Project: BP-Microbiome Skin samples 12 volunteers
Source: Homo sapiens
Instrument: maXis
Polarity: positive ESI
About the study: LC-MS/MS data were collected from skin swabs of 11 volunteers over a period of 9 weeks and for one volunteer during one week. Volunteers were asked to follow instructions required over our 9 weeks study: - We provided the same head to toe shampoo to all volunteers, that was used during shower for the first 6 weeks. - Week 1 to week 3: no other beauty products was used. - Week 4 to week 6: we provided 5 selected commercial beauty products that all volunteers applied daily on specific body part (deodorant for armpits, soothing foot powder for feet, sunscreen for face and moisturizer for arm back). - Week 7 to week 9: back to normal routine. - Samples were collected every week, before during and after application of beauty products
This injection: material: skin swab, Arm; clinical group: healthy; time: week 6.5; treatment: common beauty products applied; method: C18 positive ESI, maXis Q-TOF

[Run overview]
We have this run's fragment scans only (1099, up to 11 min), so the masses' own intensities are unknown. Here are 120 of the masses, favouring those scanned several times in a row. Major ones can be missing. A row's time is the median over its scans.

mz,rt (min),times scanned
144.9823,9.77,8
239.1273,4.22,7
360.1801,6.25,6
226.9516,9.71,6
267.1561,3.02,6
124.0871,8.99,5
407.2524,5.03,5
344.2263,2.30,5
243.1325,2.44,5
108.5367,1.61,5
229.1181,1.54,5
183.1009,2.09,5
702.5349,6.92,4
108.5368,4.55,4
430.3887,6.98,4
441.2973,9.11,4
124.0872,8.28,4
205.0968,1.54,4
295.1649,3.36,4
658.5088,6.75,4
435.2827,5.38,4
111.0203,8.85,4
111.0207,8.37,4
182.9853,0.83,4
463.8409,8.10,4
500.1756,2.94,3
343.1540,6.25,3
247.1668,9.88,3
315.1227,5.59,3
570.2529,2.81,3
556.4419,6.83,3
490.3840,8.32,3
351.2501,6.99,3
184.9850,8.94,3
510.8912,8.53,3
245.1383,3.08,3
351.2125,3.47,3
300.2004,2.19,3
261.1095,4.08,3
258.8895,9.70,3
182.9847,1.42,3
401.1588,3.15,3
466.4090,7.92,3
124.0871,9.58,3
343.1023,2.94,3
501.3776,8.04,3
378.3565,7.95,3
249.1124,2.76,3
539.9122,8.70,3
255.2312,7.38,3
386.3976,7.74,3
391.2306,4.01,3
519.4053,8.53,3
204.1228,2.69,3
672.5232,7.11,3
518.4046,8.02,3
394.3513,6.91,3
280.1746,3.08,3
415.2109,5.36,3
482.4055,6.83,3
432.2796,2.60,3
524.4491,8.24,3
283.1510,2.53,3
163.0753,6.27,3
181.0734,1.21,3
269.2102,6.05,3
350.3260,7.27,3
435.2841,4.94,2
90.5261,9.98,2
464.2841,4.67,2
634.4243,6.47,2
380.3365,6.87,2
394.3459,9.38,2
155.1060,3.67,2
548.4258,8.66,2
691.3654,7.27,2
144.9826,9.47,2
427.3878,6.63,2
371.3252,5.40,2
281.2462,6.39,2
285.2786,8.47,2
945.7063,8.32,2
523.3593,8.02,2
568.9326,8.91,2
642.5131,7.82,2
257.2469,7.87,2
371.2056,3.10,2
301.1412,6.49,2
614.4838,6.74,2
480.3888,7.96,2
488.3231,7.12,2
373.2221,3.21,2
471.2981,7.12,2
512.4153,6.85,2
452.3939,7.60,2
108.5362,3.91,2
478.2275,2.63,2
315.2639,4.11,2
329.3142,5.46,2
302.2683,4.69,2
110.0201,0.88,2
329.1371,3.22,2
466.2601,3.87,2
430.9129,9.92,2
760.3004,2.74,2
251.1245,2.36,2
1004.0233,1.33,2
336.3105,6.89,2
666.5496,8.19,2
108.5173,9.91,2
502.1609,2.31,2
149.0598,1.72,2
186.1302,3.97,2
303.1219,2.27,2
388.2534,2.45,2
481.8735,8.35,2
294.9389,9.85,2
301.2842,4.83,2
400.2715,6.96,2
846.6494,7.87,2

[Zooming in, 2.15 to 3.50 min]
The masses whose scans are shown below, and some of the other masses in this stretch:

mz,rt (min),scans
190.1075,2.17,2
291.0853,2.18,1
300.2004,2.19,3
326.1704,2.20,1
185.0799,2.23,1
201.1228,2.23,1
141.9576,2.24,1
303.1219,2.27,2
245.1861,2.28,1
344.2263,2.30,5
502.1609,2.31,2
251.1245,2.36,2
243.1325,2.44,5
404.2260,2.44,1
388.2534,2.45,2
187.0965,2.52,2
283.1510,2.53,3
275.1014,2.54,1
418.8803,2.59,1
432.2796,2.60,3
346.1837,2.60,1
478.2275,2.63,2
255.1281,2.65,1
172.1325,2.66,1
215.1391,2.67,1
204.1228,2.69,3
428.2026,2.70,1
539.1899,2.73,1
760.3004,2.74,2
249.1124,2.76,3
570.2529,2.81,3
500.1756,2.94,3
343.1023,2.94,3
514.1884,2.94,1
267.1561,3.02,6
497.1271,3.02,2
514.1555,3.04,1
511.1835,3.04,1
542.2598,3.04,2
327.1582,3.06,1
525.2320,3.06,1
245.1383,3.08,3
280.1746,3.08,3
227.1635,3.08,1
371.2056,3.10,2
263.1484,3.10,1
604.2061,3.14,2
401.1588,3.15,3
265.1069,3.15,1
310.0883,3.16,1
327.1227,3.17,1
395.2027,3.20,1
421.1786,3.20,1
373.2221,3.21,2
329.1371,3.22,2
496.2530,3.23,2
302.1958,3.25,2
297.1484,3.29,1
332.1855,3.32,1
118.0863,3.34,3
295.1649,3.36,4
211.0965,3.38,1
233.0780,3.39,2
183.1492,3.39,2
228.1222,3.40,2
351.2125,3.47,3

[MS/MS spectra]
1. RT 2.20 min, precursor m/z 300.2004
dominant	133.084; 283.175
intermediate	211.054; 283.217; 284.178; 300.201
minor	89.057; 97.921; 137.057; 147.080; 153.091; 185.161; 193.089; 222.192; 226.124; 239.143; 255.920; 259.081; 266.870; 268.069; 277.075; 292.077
Ion formula C12H30NO7+; adduct and structure open. This scan alone may not settle the call. Much of the strong signal is not assigned to this ion.

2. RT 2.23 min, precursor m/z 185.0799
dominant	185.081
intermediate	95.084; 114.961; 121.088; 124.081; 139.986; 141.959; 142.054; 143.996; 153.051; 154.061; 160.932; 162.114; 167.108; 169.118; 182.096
Ion formula C9H13O4+; adduct and structure open. This scan alone may not settle the call. Much of the strong signal is not assigned to this ion.

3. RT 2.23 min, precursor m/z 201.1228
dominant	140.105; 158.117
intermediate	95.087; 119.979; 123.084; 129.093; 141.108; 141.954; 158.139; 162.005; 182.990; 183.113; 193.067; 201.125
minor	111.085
Ion formula C9H17N2O3+; adduct and structure open. This scan alone may not settle the call. Much of the strong signal is not assigned to this ion.

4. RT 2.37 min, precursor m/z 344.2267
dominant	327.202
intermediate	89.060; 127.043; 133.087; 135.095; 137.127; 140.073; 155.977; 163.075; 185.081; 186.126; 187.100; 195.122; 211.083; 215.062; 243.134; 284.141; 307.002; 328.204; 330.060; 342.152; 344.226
Ion formula C14H34NO8+; adduct and structure open. This scan alone may not settle the call.

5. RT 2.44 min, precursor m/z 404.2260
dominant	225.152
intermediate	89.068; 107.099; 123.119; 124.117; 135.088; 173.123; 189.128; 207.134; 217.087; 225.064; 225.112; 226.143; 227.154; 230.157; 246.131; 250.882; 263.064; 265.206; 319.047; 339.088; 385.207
Tentative composition C19H34NO8+. This scan alone may not settle the call.

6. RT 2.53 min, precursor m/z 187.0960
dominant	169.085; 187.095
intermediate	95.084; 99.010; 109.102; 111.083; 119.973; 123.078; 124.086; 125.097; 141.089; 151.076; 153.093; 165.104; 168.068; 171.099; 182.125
Tentative composition C9H15O4+. Much of the strong signal is not assigned to this ion.

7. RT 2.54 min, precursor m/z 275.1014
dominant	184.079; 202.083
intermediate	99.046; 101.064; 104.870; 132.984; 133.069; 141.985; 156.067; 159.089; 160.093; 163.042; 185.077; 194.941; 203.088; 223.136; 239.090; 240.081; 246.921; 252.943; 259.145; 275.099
Tentative composition C14H15N2O4+. This scan alone may not settle the call. Much of the strong signal is not assigned to this ion.

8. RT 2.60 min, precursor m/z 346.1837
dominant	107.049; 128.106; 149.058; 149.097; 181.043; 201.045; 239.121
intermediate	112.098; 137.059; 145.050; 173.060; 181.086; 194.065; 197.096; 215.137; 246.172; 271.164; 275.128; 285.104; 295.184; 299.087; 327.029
Tentative composition C16H28NO7+. This scan alone may not settle the call.

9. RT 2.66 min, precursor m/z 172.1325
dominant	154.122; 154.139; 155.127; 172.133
Tentative composition C9H18NO2+.

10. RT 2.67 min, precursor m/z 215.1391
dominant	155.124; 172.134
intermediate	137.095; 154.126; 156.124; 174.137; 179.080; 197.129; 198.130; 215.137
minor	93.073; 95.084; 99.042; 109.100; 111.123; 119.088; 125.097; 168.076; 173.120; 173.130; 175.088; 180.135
Ion C10H19N2O3+, likely [M+H]+ of C10H18N2O3; structure open. Much of the strong signal is not assigned to this ion.

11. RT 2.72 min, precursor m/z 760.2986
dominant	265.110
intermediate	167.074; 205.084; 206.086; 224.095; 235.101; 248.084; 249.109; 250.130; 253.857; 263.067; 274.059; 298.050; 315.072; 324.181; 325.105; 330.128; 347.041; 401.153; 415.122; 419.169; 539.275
Tentative composition C34H50NO18+. Estimated probability 0.90.
Assigned peaks: 419.169 C22H27O8+; 415.122 C18H23O11+; 401.153 C29H21O2+; 347.041 C16H11O9+; 330.128 C25H16N+; 325.105 C19H17O5+; 324.181 C17H26NO5+; 315.072 C13H15O9+; 250.130 C10H20NO6+; 205.084 C12H13O3+

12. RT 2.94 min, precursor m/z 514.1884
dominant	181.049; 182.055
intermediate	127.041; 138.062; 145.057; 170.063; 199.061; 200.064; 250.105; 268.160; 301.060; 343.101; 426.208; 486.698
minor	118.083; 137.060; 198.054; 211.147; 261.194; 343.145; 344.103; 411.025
Ion C23H32NO12+, likely [M+NH4]+ of C23H28O12; structure open. This scan alone may not settle the call. Estimated probability 0.74.
Ranked candidates for C23H28O12 [M+NH4]+: COc1cc(C(=O)OCC2OC(OCCc3ccc(O)c(O)c3)C(O)C(O)C2O)cc(OC)c1O: 0.09; COc1cc(C(=O)OCC2OC(Oc3cc(CCO)ccc3O)C(O)C(O)C2O)cc(OC)c1O: 0.07; COc1cc(C(=O)OCC2OC(Oc3ccc(CCO)cc3O)C(O)C(O)C2O)cc(OC)c1O: 0.05; COc1cc(CO)ccc1OC1OC(COC(=O)c2cc(OC)c(O)c(OC)c2)C(O)C(O)C1O: 0.04; other: 0.75
Assigned peaks: 426.208 C21H32NO8+; 343.101 C15H19O9+; 211.147 C16H19+; 199.061 C9H11O5+; 198.054 C12H8NO2+; 181.049 C9H9O4+; 137.060 C8H9O2+

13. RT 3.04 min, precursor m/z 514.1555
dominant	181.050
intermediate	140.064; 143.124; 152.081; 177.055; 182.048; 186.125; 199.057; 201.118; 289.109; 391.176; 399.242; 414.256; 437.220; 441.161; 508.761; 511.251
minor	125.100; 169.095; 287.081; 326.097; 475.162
Tentative composition C22H28NO13+. Much of the strong signal is not assigned to this ion.

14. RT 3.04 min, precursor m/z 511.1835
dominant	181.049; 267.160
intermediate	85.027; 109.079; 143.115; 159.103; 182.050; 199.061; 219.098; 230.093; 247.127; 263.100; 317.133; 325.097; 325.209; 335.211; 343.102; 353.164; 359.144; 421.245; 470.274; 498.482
Tentative composition C24H31O12+. Another ion of the same compound would help confirm this. Much of the strong signal is not assigned to this ion.

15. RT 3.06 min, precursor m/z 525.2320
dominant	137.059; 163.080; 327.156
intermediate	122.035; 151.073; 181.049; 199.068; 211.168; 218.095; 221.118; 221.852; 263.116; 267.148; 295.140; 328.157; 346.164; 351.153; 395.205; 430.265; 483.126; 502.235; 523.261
Tentative composition C26H37O11+. This scan alone may not settle the call.

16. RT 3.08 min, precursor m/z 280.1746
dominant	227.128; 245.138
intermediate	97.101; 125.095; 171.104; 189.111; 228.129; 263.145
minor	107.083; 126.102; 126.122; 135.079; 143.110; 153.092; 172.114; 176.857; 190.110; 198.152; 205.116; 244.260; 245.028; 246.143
A weak lead: MG 9:1;O2, C12H22O6, [M+NH4]+. This scan alone may not settle the call. Estimated probability 0.50.
Assigned peaks: 245.138 C12H21O5+; 227.128 C12H19O4+; 189.111 C9H17O4+; 153.092 C9H13O2+; 125.095 C8H13O+; 97.101 C7H13+

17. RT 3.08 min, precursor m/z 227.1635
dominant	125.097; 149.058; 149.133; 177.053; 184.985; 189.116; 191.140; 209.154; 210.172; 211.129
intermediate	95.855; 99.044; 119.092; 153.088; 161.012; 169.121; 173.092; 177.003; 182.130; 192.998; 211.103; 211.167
Tentative composition C13H23O3+. Much of the strong signal is not assigned to this ion.

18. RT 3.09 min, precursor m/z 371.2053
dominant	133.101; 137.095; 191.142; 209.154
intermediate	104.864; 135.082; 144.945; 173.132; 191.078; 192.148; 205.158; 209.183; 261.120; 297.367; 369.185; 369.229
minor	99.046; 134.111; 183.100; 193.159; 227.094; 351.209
Tentative composition C19H31O7+. Estimated probability 0.84.
Assigned peaks: 209.154 C13H21O2+; 205.158 C14H21O+; 193.159 C13H21O+; 191.142 C13H19O+; 183.100 C10H15O3+; 173.132 C13H17+; 137.095 C9H13O+; 133.101 C10H13+

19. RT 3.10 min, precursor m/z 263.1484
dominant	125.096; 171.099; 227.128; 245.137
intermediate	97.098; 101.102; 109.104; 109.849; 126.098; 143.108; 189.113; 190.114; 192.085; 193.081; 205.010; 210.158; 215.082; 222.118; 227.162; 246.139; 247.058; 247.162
Appears at about the same time as scan 16, and the two masses fit one molecule, C12H22O6, as [M+NH4]+ there and [M+H]+ here. A weak lead: MG 9:1;O2, C12H22O6, [M+H]+. Much of the strong signal is not assigned to this ion.

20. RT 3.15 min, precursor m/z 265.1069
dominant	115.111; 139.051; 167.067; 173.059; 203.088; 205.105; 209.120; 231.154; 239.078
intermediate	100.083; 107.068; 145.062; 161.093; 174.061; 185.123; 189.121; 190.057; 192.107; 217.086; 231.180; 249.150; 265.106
Tentative composition C14H17O5+. This scan alone may not settle the call. Much of the strong signal is not assigned to this ion.

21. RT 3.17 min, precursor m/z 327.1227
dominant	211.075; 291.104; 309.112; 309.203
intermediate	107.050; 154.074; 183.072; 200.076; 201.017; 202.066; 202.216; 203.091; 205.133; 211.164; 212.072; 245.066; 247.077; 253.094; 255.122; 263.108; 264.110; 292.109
Tentative composition C19H19O5+.

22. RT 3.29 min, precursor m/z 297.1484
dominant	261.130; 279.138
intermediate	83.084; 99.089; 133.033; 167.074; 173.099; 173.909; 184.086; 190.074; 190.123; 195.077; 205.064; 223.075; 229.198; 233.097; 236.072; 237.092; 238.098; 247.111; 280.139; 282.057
Mass differences fit H2O to 279.138. Low-mass fragments fit 83.084 C6H11+. Formula: undetermined. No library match.

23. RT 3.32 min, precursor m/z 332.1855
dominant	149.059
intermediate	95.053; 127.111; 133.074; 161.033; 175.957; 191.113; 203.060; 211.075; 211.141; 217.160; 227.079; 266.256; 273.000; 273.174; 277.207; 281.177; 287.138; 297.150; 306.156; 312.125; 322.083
Tentative composition C19H26NO4+. Much of the strong signal is not assigned to this ion.

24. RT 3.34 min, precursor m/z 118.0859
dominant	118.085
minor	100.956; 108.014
Ion formula C5H12NO2+; adduct and structure open. This scan alone may not settle the call.

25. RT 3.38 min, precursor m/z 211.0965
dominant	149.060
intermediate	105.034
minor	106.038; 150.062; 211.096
[M+H]+ of C11H14O4, probably 2-(2-Hydroxyethoxy)ethyl benzoate, O=C(OCCOCCO)c1ccccc1. Estimated probability 0.77. Likely class: Benzene and substituted derivatives. This scan alone may not settle the call.
Ranked candidates for C11H14O4 [M+H]+: 2-(2-Hydroxyethoxy)ethyl benzoate, O=C(OCCOCCO)c1ccccc1: 0.77; other: 0.23
Assigned peaks: 211.096 precursor; 149.060 C9H9O2+ (piece *CCOC(=O)c1ccccc1); 105.034 C7H5O+ benzoyl

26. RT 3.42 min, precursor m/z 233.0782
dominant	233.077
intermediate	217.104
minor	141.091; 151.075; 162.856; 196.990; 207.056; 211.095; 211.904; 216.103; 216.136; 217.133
Appears at about the same time as scan 25, and together they fit one molecule, C11H14O4, as [M+H]+ there and [M+Na]+ here. That would make the ion C11H14NaO4+.

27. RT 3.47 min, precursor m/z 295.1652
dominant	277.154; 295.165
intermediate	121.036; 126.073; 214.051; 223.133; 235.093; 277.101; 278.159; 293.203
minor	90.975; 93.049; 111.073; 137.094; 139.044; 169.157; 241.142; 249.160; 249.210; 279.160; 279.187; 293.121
Mass differences fit H2O to 277.154, CH2O2 to 249.160. Tentative formulas, best first: C15H23N2O4+ 0.74. If right, neutral C15H22N2O4, [M+H]+. If C15H23N2O4+: fragment formulas: 277.154 C15H21N2O3+, 249.160 C14H21N2O2+, 241.142 C13H21O4+, 223.133 C13H19O3+, 169.157 C11H21O+. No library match.

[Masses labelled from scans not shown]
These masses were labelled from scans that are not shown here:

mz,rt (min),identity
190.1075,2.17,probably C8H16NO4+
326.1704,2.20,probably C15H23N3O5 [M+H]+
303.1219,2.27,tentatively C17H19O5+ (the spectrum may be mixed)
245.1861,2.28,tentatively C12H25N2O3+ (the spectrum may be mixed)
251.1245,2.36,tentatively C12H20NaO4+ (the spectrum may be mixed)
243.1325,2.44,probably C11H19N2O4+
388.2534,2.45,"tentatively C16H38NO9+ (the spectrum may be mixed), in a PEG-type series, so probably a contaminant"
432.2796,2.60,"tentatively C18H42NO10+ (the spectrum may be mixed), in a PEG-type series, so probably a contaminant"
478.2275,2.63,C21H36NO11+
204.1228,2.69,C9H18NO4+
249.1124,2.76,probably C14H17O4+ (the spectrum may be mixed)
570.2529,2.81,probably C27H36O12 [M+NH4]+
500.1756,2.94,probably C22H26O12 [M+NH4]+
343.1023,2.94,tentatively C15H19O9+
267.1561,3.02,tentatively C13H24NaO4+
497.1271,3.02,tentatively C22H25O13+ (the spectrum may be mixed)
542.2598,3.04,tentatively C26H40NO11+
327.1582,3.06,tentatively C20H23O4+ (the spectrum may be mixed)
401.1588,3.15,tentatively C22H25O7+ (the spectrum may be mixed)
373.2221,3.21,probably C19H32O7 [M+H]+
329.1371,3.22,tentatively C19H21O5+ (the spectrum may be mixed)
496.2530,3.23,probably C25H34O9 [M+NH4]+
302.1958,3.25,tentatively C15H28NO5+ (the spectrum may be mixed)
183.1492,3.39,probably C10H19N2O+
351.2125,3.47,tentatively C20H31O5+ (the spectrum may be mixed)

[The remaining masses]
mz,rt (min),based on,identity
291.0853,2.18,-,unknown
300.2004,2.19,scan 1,"probably C12H30NO7+ (the spectrum may be mixed), in a PEG-type series, so probably a contaminant"
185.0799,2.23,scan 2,probably C9H13O4+ (the spectrum may be mixed)
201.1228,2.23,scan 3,probably C9H17N2O3+ (the spectrum may be mixed)
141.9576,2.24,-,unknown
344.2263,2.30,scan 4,"probably C14H34NO8+, in a PEG-type series, so probably a contaminant"
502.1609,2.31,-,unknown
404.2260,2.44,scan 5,tentatively C19H34NO8+
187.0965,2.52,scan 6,tentatively C9H15O4+ (the spectrum may be mixed)
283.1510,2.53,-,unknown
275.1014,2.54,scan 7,tentatively C14H15N2O4+ (the spectrum may be mixed)
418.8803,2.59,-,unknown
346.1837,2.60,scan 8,tentatively C16H28NO7+
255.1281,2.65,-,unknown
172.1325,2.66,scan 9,tentatively C9H18NO2+
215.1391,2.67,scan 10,probably C10H18N2O3 [M+H]+ (the spectrum may be mixed)
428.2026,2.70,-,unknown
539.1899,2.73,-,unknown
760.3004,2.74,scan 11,tentatively C34H50NO18+
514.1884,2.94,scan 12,probably C23H28O12 [M+NH4]+
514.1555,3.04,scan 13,tentatively C22H28NO13+ (the spectrum may be mixed)
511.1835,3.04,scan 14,tentatively C24H31O12+ (the spectrum may be mixed)
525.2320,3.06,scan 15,tentatively C26H37O11+
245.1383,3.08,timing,probably [M+H-H2O]+ of the molecule that gives 263.1484 (tentatively MG 9:1;O2)
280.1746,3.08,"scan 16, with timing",probably [M+NH4]+ of the molecule that gives 263.1484 (tentatively MG 9:1;O2)
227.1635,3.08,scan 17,tentatively C13H23O3+ (the spectrum may be mixed)
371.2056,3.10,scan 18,tentatively C19H31O7+
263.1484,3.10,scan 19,"tentatively MG 9:1;O2, C12H22O6 [M+H]+ (the spectrum may be mixed)"
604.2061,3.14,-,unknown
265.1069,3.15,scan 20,tentatively C14H17O5+ (the spectrum may be mixed)
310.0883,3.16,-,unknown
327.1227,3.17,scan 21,tentatively C19H19O5+
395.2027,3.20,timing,probably [M+Na]+ of the molecule that gives 373.2221 (C19H32O7)
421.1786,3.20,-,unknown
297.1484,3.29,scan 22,unknown
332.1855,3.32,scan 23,tentatively C19H26NO4+ (the spectrum may be mixed)
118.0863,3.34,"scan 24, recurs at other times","probably C5H12NO2+ (perhaps background, or a peak's tail)"
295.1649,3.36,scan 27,unknown
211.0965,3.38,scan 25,"likely 2-(2-Hydroxyethoxy)ethyl benzoate, C11H14O4 [M+H]+, usually a lab contaminant"
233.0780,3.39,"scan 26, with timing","probably [M+Na]+ of the molecule that gives 211.0965 (likely 2-(2-Hydroxyethoxy)ethyl benzoate), usually a lab contaminant"
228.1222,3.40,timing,"probably [M+NH4]+ of the molecule that gives 211.0965 (likely 2-(2-Hydroxyethoxy)ethyl benzoate), usually a lab contaminant"

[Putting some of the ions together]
- At 3.10 min, 3 masses probably come from one molecule, tentatively MG 9:1;O2 (C12H22O6): 263.1484 [M+H]+, 280.1746 [M+NH4]+ and 245.1383 [M+H-H2O]+.
- At 3.21 min, 2 masses probably come from one molecule, C19H32O7: 373.2221 [M+H]+ and 395.2027 [M+Na]+.
- At 3.38 min, 3 masses probably come from one molecule, likely 2-(2-Hydroxyethoxy)ethyl benzoate (C11H14O4), usually a lab contaminant: 211.0965 [M+H]+, 233.0780 [M+Na]+ and 228.1222 [M+NH4]+.